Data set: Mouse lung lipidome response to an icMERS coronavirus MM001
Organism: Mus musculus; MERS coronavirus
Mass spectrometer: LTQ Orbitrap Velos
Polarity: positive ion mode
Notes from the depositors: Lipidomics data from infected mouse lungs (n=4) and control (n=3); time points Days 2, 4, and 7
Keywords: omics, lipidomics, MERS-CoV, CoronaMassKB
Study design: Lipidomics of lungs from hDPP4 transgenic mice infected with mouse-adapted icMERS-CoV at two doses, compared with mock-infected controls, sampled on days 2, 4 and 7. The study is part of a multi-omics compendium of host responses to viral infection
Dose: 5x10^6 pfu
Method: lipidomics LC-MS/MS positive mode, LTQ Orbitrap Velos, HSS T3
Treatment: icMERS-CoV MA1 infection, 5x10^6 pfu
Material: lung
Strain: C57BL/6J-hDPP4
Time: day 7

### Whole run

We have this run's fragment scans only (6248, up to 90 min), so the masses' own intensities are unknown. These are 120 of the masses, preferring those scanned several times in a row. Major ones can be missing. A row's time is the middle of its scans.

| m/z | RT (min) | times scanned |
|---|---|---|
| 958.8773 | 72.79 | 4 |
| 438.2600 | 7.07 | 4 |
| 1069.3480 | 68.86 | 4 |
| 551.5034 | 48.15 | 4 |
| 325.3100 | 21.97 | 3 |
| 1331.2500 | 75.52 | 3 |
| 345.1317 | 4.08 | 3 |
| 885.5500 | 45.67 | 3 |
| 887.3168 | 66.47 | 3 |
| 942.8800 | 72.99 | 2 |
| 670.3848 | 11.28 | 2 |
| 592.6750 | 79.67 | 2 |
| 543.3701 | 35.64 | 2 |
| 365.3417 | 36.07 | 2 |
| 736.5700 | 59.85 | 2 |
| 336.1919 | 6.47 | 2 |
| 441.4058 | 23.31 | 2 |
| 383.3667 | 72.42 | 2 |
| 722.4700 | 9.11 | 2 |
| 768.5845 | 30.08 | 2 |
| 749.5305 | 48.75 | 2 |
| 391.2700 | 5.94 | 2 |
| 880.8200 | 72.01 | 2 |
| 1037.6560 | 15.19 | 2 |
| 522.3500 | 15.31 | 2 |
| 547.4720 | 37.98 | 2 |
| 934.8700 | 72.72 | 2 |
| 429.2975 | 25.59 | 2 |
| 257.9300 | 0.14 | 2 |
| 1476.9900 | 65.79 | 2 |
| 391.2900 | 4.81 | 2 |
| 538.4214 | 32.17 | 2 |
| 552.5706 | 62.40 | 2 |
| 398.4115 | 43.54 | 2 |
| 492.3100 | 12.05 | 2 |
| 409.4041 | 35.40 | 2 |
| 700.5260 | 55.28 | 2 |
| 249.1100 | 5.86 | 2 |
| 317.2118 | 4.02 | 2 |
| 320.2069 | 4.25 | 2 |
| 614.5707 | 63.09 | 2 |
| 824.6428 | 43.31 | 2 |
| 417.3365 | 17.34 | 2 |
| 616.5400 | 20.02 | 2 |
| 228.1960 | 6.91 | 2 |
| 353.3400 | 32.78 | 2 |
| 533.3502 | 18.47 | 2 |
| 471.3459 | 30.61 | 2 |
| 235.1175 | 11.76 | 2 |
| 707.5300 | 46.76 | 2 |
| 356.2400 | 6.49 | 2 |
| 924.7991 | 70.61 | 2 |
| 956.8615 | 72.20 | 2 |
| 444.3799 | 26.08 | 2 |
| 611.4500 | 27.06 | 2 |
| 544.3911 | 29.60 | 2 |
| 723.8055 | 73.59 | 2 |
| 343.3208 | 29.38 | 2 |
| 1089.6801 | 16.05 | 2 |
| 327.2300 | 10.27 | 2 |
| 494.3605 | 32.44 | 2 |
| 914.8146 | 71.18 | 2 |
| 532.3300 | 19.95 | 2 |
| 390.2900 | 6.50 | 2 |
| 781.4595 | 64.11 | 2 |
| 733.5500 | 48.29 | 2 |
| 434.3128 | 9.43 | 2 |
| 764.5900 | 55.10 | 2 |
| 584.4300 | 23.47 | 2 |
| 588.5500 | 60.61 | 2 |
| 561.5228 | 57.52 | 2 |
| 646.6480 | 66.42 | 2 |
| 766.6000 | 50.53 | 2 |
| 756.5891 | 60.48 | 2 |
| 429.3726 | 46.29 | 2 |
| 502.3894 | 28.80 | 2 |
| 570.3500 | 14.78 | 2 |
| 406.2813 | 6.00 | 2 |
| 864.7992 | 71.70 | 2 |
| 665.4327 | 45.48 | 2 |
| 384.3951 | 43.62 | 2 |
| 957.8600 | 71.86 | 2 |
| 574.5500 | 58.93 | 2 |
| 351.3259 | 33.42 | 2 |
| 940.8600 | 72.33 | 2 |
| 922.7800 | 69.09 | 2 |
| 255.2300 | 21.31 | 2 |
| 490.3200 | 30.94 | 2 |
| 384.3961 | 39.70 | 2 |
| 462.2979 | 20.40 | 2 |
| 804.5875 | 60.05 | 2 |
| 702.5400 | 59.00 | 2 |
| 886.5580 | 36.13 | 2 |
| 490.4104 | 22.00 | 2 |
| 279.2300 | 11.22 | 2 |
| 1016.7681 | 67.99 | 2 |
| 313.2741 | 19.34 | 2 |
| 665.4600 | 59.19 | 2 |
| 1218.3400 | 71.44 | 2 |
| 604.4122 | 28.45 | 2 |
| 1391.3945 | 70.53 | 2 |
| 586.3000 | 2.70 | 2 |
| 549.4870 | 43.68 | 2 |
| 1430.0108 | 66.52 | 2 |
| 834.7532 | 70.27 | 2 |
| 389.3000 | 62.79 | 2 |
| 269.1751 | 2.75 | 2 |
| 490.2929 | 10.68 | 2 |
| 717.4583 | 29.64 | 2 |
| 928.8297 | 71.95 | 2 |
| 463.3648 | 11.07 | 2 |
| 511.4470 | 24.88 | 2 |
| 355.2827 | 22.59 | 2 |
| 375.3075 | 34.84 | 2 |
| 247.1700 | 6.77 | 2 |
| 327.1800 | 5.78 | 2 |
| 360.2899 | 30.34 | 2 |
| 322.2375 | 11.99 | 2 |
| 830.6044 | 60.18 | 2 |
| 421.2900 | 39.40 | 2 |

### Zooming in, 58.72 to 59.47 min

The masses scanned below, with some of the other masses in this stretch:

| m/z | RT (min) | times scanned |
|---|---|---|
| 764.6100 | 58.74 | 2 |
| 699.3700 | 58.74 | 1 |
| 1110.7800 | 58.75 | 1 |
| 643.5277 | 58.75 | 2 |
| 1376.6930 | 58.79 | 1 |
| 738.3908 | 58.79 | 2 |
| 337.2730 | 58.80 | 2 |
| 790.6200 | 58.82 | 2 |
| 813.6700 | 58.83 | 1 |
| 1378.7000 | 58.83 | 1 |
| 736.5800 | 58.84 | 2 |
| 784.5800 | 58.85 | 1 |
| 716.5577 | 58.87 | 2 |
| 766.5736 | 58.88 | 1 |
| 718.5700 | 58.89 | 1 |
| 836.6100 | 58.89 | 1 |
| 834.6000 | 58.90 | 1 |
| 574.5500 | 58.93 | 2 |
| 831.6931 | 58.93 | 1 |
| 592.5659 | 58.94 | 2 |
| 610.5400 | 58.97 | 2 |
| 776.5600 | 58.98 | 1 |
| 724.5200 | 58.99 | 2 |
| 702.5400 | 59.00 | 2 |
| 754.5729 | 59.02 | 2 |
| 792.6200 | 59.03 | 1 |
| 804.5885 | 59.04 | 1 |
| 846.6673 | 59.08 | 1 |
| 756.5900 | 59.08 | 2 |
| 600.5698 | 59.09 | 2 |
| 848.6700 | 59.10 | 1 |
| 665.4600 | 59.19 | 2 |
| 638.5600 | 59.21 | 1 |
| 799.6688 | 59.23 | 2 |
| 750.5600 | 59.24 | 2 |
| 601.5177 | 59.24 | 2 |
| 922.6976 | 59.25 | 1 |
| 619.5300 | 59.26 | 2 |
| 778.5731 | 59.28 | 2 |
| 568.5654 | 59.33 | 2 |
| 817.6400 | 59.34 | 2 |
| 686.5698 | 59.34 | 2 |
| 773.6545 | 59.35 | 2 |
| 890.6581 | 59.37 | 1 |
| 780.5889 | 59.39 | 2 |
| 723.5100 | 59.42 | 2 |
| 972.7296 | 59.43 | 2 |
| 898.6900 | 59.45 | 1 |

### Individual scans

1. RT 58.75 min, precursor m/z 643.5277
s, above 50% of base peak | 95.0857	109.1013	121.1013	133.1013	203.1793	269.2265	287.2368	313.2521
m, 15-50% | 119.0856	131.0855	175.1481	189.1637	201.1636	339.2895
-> Likely formula C41H70O5 ([M+H]+, ion C41H71O5+).
Annotated peaks:
- 95.0857 = C7H11+
- 109.1013 = C8H13+
- 119.0856 = C9H11+
- 121.1013 = C9H13+
- 131.0855 = C10H11+
- 133.1013 = C10H13+
- 175.1481 = C13H19+
- 189.1637 = C14H21+
- 201.1636 = C15H21+
- 203.1793 = C15H23+
- 269.2265 = C20H29+
- 287.2368 = C20H31O+
- 313.2521 = C22H33O+
- 339.2895 = C21H39O3+

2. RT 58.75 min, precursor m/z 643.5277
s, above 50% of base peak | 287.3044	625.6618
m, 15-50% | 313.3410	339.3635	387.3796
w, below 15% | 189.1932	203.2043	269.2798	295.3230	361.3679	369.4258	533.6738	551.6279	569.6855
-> Composition C41H71O5+; not identified further. A better scan would help confirm this. Some main peaks are unassigned, so the spectrum may be mixed.

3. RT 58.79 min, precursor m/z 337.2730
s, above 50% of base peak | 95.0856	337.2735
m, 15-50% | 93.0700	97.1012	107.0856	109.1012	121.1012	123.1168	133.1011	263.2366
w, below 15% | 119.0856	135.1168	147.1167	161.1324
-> Composition C21H37O3+; not identified further. May be an in-source fragment.
Annotated peaks:
- 93.0700 = C7H9+
- 95.0856 = C7H11+
- 97.1012 = C7H13+
- 107.0856 = C8H11+
- 109.1012 = C8H13+
- 119.0856 = C9H11+
- 121.1012 = C9H13+
- 123.1168 = C9H15+
- 133.1011 = C10H13+
- 135.1168 = C10H15+
- 147.1167 = C11H15+
- 161.1324 = C12H17+
- 263.2366 = C18H31O+
- 337.2735 = precursor

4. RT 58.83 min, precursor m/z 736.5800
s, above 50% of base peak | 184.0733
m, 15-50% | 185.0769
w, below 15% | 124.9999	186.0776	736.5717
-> A weak lead: PC O-32:0;O, C40H82NO8P, [M+H]+.
Annotated peaks:
- 184.0733 = C5H15NO4P+

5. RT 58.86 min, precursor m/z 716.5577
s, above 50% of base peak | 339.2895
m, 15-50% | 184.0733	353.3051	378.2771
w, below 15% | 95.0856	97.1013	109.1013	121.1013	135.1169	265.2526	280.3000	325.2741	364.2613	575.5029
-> Likely formula C40H78NO7P ([M+H]+, ion C40H79NO7P+).
Annotated peaks:
- 95.0856 = C7H11+
- 184.0733 = C5H15NO4P+
- 280.3000 = C19H38N+
- 339.2895 = C21H39O3+
- 353.3051 = C22H41O3+

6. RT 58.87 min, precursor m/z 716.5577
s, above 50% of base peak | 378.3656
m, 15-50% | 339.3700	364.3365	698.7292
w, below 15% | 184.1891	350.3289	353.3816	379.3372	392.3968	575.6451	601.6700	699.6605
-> Composition C40H79NO7P+; not identified further. A better scan would help confirm this. Some main peaks are unassigned, so the spectrum may be mixed.

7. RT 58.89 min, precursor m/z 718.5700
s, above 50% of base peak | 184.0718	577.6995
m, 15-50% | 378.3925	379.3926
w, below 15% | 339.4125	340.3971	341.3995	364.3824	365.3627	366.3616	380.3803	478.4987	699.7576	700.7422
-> [M+H]+ of PC O-32:1, C40H80NO7P (rule-based lipid annotation). Only the total of carbons and double bonds is known.
Annotated peaks:
- 379.3926 = C26H51O+
- 478.4987 = C32H64NO+

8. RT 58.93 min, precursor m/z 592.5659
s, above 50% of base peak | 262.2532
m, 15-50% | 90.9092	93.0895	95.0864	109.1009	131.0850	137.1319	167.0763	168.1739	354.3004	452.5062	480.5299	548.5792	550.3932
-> A weak lead: Cer 38:2;O2, C38H73NO3, [M+H]+.
Annotated peaks:
- 95.0864 = C7H11+
- 109.1009 = C8H13+
- 131.0850 = C10H11+
- 137.1319 = C10H17+
- 168.1739 = C11H22N+
- 262.2532 = C18H32N+
- 354.3004 = C21H40NO3+
- 548.5792 = C37H74NO+

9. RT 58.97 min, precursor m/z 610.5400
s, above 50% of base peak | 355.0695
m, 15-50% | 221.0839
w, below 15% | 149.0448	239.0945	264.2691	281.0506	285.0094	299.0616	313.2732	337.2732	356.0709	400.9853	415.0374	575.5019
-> Likely siloxane background ion.

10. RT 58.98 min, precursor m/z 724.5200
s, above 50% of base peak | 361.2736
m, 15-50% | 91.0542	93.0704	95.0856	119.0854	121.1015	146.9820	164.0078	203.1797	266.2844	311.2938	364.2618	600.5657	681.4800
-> Composition C41H75NO7P+; not identified further. Likely class: Glycerophospholipids.
Annotated peaks:
- 91.0542 = C7H7+
- 93.0704 = C7H9+
- 95.0856 = C7H11+
- 119.0854 = C9H11+
- 121.1015 = C9H13+
- 203.1797 = C15H23+
- 266.2844 = C18H36N+
- 311.2938 = C20H39O2+
- 361.2736 = C23H37O3+

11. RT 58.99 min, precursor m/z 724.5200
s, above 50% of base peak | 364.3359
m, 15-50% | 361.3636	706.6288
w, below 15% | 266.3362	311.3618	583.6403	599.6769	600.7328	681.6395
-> Tentative composition C39H76NNaO7P+. This ion alone may not settle the call.

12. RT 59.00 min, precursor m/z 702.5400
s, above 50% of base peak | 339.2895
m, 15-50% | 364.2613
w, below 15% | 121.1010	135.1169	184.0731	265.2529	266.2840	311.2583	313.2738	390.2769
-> Likely formula C39H76NO7P ([M+H]+, ion C39H77NO7P+). Likely class: Glycerophospholipids.
Annotated peaks:
- 313.2738 = C19H37O3+
- 339.2895 = C21H39O3+

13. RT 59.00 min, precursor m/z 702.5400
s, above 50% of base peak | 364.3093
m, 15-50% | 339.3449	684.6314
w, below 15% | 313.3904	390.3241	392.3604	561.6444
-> Tentative composition C39H77NO7P+. Likely class: Glycerophospholipids.

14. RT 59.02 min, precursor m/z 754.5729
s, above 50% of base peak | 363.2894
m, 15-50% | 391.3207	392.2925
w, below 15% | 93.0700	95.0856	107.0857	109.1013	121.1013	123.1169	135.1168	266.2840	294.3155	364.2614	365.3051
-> Composition C43H81NO7P+; not identified further. Likely class: Glycerophospholipids.
Annotated peaks:
- 93.0700 = C7H9+
- 95.0856 = C7H11+
- 107.0857 = C8H11+
- 109.1013 = C8H13+
- 121.1013 = C9H13+
- 135.1168 = C10H15+
- 266.2840 = C18H36N+
- 294.3155 = C20H40N+
- 363.2894 = C23H39O3+
- 365.3051 = C23H41O3+
- 391.3207 = C25H43O3+

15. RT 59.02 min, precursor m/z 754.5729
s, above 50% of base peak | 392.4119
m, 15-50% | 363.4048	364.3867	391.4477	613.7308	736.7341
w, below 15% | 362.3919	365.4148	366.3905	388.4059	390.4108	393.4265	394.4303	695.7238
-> Composition C43H81NO7P+; not identified further. A better scan would help confirm this. Some main peaks are unassigned, so the spectrum may be mixed.

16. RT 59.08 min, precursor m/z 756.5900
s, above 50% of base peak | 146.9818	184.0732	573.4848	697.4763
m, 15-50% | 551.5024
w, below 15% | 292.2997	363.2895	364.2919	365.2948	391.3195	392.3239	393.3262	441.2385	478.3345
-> Tentative composition C43H83NO7P+.
Annotated peaks:
- 184.0732 = C5H15NO4P+
- 363.2895 = C23H39O3+
- 551.5024 = C35H67O4+
- 573.4848 = C37H65O4+

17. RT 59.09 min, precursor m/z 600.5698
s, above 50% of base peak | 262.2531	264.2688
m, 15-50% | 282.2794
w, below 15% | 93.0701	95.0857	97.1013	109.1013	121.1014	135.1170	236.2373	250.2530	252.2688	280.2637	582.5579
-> [M+H-H2O]+ of Cer 40:3;O2, C40H75NO3 (rule-based lipid annotation). Sum composition; the individual chains are not resolved.
Annotated peaks:
- 250.2530 = C17H32N+
- 252.2688 = C17H34N+
- 262.2531 = C18H32N+
- 264.2688 = C18H34N+
- 280.2637 = C18H34NO+
- 282.2794 = C18H36NO+

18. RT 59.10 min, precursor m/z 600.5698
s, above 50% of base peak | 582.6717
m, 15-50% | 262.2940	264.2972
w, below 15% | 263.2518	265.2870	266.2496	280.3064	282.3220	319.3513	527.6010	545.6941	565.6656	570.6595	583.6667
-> Composition C40H74NO2+; not identified further. A better scan would help confirm this. Some main peaks are unassigned, so the spectrum may be mixed.

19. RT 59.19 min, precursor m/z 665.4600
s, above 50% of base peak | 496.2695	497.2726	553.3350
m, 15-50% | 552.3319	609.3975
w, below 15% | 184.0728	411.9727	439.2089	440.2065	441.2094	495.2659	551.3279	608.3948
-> Mass differences fit C4H8 to 609.3975. Formula candidates: C38H65O9+ 0.20. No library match.

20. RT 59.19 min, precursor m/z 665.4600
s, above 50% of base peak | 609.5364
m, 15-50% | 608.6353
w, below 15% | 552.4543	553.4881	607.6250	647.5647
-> Tentative composition C42H64O4P+. The selected precursor is its M+2 isotope peak.

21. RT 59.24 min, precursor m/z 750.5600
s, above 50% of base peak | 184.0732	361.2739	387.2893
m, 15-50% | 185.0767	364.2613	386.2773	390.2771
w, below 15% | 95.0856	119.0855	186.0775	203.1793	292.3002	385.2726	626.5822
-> Fragments with one fitting formula: 119.0855 C9H11+, 95.0856 C7H11+. No formula scored well. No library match.

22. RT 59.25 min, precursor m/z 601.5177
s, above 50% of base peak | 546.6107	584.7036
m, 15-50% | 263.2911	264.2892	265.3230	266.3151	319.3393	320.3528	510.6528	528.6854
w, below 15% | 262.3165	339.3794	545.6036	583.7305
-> Tentative composition C39H69O4+. A better scan would help confirm this. Some main peaks are unassigned, so the spectrum may be mixed.

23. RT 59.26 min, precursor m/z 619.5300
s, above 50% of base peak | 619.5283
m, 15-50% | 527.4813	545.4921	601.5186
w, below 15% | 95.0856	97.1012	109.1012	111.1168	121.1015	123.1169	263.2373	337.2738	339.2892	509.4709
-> Likely formula C39H70O5 ([M+H]+, ion C39H71O5+).
Annotated peaks:
- 95.0856 = C7H11+
- 97.1012 = C7H13+
- 109.1012 = C8H13+
- 111.1168 = C8H15+
- 121.1015 = C9H13+
- 123.1169 = C9H15+
- 263.2373 = C18H31O+
- 337.2738 = C21H37O3+
- 339.2892 = C21H39O3+
- 509.4709 = C36H61O+
- 527.4813 = C36H63O2+
- 545.4921 = C36H65O3+
- 601.5186 = C39H69O4+
- 619.5283 = precursor

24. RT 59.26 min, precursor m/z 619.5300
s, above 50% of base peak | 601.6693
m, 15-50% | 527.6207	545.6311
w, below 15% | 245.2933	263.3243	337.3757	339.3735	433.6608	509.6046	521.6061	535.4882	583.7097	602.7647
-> Composition C39H71O5+; not identified further. A better scan would help confirm this. Some main peaks are unassigned, so the spectrum may be mixed.

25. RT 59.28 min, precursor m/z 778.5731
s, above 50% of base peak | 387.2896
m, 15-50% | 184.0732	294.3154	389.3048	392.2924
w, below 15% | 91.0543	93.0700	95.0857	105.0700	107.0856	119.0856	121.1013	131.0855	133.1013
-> Composition C45H81NO7P+; not identified further. Likely class: Glycerophospholipids.
Annotated peaks:
- 91.0543 = C7H7+
- 93.0700 = C7H9+
- 95.0857 = C7H11+
- 105.0700 = C8H9+
- 107.0856 = C8H11+
- 119.0856 = C9H11+
- 121.1013 = C9H13+
- 131.0855 = C10H11+
- 133.1013 = C10H13+
- 184.0732 = C5H15NO4P+
- 294.3154 = C20H40N+
- 387.2896 = C25H39O3+
- 389.3048 = C25H41O3+

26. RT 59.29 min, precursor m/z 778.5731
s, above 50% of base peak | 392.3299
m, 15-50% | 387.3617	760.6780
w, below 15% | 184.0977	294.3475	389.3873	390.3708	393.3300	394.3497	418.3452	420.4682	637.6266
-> Composition C45H81NO7P+; not identified further. Likely class: Glycerophospholipids. A better scan would help confirm this.
Annotated peaks:
- 387.3617 = C27H47O+
- 390.3708 = C26H48NO+

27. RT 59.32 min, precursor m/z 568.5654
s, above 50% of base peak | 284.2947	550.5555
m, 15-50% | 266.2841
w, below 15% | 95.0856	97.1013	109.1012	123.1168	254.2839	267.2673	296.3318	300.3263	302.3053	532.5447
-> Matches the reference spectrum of Cer 36:0;O2: C36H73NO3, ion [M+H]+. Sum composition; the individual chains are not resolved. Belongs to ceramide.
Annotated peaks:
- 95.0856 = C7H11+
- 97.1013 = C7H13+
- 109.1012 = C8H13+
- 123.1168 = C9H15+
- 254.2839 = C17H36N+
- 266.2841 = C18H36N+
- 284.2947 = C18H38NO+
- 302.3053 = C18H40NO2+
- 532.5447 = C36H70NO+
- 550.5555 = C36H72NO2+

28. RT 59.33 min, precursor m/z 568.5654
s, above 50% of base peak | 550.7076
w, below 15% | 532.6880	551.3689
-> Composition C36H74NO3+; not identified further. Some main peaks are unassigned, so the spectrum may be mixed.

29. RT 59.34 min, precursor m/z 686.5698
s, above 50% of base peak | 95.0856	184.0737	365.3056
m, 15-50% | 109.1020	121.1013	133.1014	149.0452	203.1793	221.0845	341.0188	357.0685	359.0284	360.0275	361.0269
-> Fragments with one fitting formula: 133.1014 C10H13+, 121.1013 C9H13+, 109.1020 C8H13+, 95.0856 C7H11+. No formula scored well. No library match.

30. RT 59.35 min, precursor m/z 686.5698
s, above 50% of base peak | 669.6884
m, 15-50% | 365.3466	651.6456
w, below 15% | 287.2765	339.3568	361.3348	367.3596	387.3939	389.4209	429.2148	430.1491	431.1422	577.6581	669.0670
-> Tentative composition C43H76NO5+. A better scan would help confirm this. Some main peaks are unassigned, so the spectrum may be mixed.

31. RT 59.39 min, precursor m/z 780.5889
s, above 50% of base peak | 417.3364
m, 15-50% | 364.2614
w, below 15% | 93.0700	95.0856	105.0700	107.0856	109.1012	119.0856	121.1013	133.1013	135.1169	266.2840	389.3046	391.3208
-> Composition C45H83NO7P+; not identified further.
Annotated peaks:
- 93.0700 = C7H9+
- 95.0856 = C7H11+
- 107.0856 = C8H11+
- 109.1012 = C8H13+
- 121.1013 = C9H13+
- 135.1169 = C10H15+
- 266.2840 = C18H36N+
- 389.3046 = C25H41O3+
- 391.3208 = C25H43O3+
- 417.3364 = C27H45O3+

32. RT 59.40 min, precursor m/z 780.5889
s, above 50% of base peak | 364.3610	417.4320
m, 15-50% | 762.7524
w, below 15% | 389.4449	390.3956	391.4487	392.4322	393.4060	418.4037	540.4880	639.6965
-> Composition C45H83NO7P+; not identified further. A better scan would help confirm this.

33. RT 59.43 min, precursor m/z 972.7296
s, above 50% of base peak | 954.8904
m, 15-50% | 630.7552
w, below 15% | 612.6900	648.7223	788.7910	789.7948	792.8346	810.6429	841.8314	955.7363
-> Composition C54H102NO13+; not identified further. A better scan would help confirm this. Some main peaks are unassigned, so the spectrum may be mixed.

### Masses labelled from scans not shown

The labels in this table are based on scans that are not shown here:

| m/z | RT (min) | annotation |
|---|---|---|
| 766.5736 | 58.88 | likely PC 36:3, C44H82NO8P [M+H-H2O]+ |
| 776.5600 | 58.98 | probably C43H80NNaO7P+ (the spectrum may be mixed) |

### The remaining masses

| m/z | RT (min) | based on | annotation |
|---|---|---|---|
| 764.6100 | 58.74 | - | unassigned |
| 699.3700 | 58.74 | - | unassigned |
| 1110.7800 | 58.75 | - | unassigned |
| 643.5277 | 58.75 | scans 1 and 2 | probably C41H70O5 [M+H]+ |
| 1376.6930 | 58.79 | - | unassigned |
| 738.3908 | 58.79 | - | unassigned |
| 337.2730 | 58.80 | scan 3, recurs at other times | C21H37O3+ (perhaps background, or a peak's tail) |
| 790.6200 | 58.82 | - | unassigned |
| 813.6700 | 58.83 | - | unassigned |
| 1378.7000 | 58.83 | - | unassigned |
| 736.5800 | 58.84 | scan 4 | tentatively PC O-32:0;O, C40H82NO8P [M+H]+ |
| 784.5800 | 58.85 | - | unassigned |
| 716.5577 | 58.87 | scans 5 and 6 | probably C40H78NO7P [M+H]+ |
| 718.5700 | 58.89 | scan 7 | PC O-32:1, C40H80NO7P [M+H]+ |
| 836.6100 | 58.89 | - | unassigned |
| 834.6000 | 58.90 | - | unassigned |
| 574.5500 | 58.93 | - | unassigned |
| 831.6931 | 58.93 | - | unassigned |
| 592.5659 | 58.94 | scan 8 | tentatively Cer 38:2;O2, C38H73NO3 [M+H]+ |
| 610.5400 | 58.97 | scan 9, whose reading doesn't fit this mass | unassigned |
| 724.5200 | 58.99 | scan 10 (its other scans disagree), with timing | C41H75NO7P+, though it may just be [M+Na]+ of the molecule that gives 702.5400 (C39H76NO7P) |
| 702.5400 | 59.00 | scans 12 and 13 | probably C39H76NO7P [M+H]+ |
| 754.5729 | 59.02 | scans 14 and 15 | C43H81NO7P+ |
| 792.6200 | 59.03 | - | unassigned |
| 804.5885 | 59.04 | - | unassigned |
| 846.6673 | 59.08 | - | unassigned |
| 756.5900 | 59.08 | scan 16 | tentatively C43H83NO7P+ |
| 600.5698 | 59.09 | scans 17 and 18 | Cer 40:3;O2, C40H75NO3 [M+H-H2O]+ |
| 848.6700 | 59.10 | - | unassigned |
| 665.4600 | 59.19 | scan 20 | perhaps an isotope peak of C42H64O4P+ |
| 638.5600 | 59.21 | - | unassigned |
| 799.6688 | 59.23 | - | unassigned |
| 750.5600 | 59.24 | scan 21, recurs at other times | unassigned (perhaps background, or a peak's tail) |
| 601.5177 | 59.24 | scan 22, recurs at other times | tentatively C39H69O4+ (the spectrum may be mixed) (perhaps background, or a peak's tail) |
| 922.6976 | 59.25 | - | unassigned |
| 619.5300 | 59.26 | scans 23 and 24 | probably C39H70O5 [M+H]+ |
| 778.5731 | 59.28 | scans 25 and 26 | C45H81NO7P+ |
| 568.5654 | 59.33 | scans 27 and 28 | putatively Cer 36:0;O2, C36H73NO3 [M+H]+ |
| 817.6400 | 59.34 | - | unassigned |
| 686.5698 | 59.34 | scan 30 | tentatively C43H76NO5+ (the spectrum may be mixed) |
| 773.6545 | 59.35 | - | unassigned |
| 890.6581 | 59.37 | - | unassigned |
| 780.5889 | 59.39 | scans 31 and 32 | C45H83NO7P+ |
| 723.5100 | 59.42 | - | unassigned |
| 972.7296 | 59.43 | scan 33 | probably C54H102NO13+ (the spectrum may be mixed) |
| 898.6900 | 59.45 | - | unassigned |